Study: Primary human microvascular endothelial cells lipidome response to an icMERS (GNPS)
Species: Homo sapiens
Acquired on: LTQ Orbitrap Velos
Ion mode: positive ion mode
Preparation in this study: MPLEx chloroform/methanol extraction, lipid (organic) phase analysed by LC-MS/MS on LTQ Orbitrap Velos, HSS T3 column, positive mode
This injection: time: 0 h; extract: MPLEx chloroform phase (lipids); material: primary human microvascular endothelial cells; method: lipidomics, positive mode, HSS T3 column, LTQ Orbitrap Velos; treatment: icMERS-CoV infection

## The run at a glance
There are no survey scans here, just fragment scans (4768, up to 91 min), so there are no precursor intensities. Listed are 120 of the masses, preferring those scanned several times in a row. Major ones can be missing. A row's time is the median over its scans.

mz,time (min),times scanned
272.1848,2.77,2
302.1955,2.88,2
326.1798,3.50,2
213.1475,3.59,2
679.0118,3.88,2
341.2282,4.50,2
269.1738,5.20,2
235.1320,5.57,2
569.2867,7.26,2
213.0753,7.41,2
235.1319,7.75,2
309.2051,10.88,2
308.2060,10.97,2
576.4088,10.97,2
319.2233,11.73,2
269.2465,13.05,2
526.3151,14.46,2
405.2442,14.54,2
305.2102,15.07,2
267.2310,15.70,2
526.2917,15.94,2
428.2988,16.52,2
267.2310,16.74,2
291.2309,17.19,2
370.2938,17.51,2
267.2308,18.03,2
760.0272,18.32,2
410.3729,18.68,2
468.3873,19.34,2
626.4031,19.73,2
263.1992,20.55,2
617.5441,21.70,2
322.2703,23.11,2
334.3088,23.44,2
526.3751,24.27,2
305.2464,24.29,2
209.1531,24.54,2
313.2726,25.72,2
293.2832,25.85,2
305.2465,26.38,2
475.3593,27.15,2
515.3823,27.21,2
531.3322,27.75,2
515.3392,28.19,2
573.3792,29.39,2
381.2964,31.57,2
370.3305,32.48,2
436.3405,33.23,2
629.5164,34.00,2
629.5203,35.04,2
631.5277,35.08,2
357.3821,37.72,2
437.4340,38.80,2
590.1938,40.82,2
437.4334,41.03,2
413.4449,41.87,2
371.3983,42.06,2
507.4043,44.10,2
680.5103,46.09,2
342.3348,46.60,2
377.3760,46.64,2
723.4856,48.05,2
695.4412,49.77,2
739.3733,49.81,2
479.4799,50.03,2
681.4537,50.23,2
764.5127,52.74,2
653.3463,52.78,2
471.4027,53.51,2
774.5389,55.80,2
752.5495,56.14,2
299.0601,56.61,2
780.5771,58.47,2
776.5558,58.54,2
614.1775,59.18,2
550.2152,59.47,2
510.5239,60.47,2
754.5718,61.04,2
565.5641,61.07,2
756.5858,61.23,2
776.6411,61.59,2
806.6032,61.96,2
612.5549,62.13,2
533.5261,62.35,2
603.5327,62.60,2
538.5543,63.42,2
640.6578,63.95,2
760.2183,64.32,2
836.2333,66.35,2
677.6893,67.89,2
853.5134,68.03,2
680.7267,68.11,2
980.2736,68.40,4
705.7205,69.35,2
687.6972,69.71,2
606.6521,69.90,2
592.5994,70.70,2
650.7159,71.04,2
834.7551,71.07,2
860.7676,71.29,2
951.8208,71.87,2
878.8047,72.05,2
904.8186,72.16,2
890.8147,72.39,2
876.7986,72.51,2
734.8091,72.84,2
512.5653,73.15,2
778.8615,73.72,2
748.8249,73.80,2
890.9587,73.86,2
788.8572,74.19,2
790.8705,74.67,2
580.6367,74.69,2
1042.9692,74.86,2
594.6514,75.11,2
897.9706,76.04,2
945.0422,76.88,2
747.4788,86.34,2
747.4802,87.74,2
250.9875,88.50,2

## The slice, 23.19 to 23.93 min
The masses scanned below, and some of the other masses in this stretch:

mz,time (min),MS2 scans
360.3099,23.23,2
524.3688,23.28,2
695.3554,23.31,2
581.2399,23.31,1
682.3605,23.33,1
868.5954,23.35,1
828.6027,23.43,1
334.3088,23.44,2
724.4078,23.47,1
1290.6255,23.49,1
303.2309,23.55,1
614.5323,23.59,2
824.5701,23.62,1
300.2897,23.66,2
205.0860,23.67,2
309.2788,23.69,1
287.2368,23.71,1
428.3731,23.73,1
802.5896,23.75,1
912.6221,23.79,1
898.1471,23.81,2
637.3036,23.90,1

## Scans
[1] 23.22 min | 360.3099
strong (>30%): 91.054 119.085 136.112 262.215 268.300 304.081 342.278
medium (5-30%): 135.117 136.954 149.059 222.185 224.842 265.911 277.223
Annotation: Ion formula probably C20H42NO4+. This spectrum alone may not be enough to confirm it. Confidence 0.56.
Assigned peaks: 268.300 C18H38N+ (C2H4O4 lost); 262.215 C17H28NO+; 135.117 C10H15+; 119.085 C9H11+; 91.054 C7H7+

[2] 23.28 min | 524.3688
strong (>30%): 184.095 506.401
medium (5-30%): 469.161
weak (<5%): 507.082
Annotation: Ion formula probably C26H55NO7P+. Some main peaks are unassigned, so the spectrum may be mixed.

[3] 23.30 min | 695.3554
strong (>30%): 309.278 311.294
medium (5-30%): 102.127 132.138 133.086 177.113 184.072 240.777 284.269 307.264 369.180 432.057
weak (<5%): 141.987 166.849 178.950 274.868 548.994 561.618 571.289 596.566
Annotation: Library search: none. No formula scored well. By mass alone: 133.086 C6H13O3+, 132.138 C7H18NO+, 102.127 C6H16N+.

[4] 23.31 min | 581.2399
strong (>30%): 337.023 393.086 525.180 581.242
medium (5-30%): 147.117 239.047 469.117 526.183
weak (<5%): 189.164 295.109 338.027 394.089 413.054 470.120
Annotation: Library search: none. No formula scored well. Precursor loses C4H8 to 525.180. By mass alone: 147.117 C11H15+.

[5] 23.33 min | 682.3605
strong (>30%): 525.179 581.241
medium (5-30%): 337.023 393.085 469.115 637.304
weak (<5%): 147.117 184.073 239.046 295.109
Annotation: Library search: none. Ranked ion formulas (unconfirmed): C44H48N3O4+ 0.09. Precursor loses C2H7N to 637.304.

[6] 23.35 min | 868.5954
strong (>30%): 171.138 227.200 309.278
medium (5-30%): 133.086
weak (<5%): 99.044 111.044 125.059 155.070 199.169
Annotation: Ion C44H86NO15+, likely [M+NH4]+ of C44H82O15; structure open. Confidence 0.74.
Candidates for C44H82O15 [M+NH4]+, with the chance of each: CCCCCCCCC=CCCCCCCCC(=O)OCCOCCOCCOCCOCCOCCOCCOCCOCCOCCOC(=O)CCCCC(=O)O (in silico): 0.17; other: 0.83
Assigned peaks: 309.278 C20H37O2+; 227.200 C14H27O2+; 171.138 C10H19O2+; 133.086 C6H13O3+

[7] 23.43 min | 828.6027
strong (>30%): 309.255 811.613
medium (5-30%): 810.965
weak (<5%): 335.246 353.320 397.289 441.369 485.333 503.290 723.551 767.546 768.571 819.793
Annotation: Ion formula probably C42H86NO14+. A better scan would help confirm this. Some main peaks are unassigned, so the spectrum may be mixed.

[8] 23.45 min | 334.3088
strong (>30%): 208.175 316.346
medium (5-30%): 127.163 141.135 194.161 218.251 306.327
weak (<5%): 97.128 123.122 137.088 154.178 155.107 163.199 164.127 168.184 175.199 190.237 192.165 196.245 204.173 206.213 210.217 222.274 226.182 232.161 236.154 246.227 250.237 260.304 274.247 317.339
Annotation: Ion formula C22H40NO+; adduct and structure open. A better scan would help confirm this. Some main peaks are unassigned, so the spectrum may be mixed.

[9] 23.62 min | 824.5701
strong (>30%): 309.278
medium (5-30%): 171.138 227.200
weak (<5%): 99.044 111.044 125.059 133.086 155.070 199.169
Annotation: Ion formula probably C42H82NO14+. Confidence 0.70.
Candidates for C42H78O14 [M+NH4]+, with the chance of each: CCCCCCCCC=CCCCCCCCC(=O)OCCOCCOCCOCCOCCOCCOCCOCCOCCOC(=O)CCCCC(=O)O (in silico): 0.16; other: 0.84
Assigned peaks: 309.278 C20H37O2+; 227.200 C14H27O2+; 199.169 C12H23O2+; 171.138 C10H19O2+; 133.086 C6H13O3+

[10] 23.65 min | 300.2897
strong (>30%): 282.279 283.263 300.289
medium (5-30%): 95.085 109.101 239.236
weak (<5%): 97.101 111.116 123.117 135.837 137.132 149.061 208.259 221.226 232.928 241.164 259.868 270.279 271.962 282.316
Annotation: [M+H]+ of C18H37NO2; a weak lead is Palmitoylethanolamide, CCCCCCCCCCCCCCCC(=O)NCCO or something close to it. Confidence 0.52.
Assigned peaks: 300.289 precursor; 283.263 C18H35O2+ (NH3 lost); 282.279 C18H36NO+ (H2O lost); 239.236 C16H31O+ (C2H7NO lost); 123.117 C9H15+; 109.101 C8H13+; 97.101 C7H13+; 95.085 C7H11+

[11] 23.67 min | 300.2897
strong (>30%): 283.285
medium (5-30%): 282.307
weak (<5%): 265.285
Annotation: Ion formula probably C18H38NO2+. A better scan would help confirm this. Confidence 0.81.

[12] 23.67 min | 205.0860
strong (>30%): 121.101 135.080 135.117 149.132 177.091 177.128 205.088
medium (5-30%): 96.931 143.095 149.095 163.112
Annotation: Ion formula probably C12H13O3+.

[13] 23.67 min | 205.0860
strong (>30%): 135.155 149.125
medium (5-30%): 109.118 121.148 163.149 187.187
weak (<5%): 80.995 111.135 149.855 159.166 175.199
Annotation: Ion formula probably C12H13O3+. A better scan would help confirm this. Some main peaks are unassigned, so the spectrum may be mixed.

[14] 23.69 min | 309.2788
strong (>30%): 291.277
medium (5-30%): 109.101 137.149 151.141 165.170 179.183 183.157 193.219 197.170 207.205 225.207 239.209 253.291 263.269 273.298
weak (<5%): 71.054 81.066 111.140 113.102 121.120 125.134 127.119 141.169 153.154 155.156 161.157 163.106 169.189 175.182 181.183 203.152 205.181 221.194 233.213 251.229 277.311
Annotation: Ion formula probably C20H37O2+. A better scan would help confirm this. Some main peaks are unassigned, so the spectrum may be mixed.

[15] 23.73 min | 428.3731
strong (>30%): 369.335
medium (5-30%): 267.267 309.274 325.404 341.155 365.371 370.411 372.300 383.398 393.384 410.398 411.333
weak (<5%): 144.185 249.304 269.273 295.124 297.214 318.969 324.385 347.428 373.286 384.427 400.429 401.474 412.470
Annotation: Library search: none. Ranked ion formulas (unconfirmed): C25H50NO4+ 0.19.

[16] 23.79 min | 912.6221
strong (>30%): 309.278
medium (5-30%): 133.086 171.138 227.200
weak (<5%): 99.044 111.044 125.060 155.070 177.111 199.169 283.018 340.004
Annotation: Ion C46H90NO16+, likely [M+NH4]+ of C46H86O16; structure open. Confidence 0.82.
Candidates for C46H86O16 [M+NH4]+, with the chance of each: CCCCCCCCC=CCCCCCCCC(=O)OCCOCCOCCOCCOCCOCCOCCOCCOCCOCCOCCOC(=O)CCCCC(=O)O (in silico): 0.16; other: 0.84
Assigned peaks: 309.278 C20H37O2+; 227.200 C14H27O2+; 171.138 C10H19O2+; 133.086 C6H13O3+

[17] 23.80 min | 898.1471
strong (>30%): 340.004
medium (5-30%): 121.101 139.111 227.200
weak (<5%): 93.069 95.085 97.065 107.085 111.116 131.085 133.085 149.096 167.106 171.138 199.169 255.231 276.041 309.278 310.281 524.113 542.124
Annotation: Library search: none. No formula scored well. By mass alone: 139.111 C9H15O+, 121.101 C9H13+.

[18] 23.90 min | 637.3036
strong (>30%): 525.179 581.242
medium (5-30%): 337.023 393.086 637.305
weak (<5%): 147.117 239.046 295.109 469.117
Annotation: Ion formula probably C33H51O8P2+. This ion alone may not settle the call. Confidence 0.68.
Assigned peaks: 637.305 precursor; 581.242 C29H43O8P2+ (C4H8 lost); 525.179 C25H35O8P2+; 393.086 C15H23O8P2+; 337.023 C11H15O8P2+

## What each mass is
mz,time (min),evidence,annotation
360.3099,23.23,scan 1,tentatively C20H42NO4+
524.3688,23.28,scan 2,tentatively C26H55NO7P+ (the spectrum may be mixed)
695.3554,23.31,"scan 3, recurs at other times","unknown (perhaps background, or a peak's tail)"
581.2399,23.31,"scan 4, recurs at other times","unknown (perhaps background, or a peak's tail)"
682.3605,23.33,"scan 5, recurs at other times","unknown (perhaps background, or a peak's tail)"
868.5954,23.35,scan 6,probably C44H82O15 [M+NH4]+
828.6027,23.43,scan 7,tentatively C42H86NO14+ (the spectrum may be mixed)
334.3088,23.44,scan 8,probably C22H40NO+ (the spectrum may be mixed)
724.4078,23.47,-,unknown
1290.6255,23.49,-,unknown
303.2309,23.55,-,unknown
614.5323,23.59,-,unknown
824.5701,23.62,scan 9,tentatively C42H82NO14+
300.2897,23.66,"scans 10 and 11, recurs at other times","tentatively Palmitoylethanolamide or an isomer, C18H37NO2 [M+H]+ (perhaps background, or a peak's tail)"
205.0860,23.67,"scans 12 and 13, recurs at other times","tentatively C12H13O3+ (perhaps background, or a peak's tail)"
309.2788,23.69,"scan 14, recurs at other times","tentatively C20H37O2+ (the spectrum may be mixed) (perhaps background, or a peak's tail)"
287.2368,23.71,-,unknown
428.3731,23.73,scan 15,unknown
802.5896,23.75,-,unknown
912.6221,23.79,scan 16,probably C46H86O16 [M+NH4]+
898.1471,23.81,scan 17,unknown
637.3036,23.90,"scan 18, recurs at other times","tentatively C33H51O8P2+ (perhaps background, or a peak's tail)"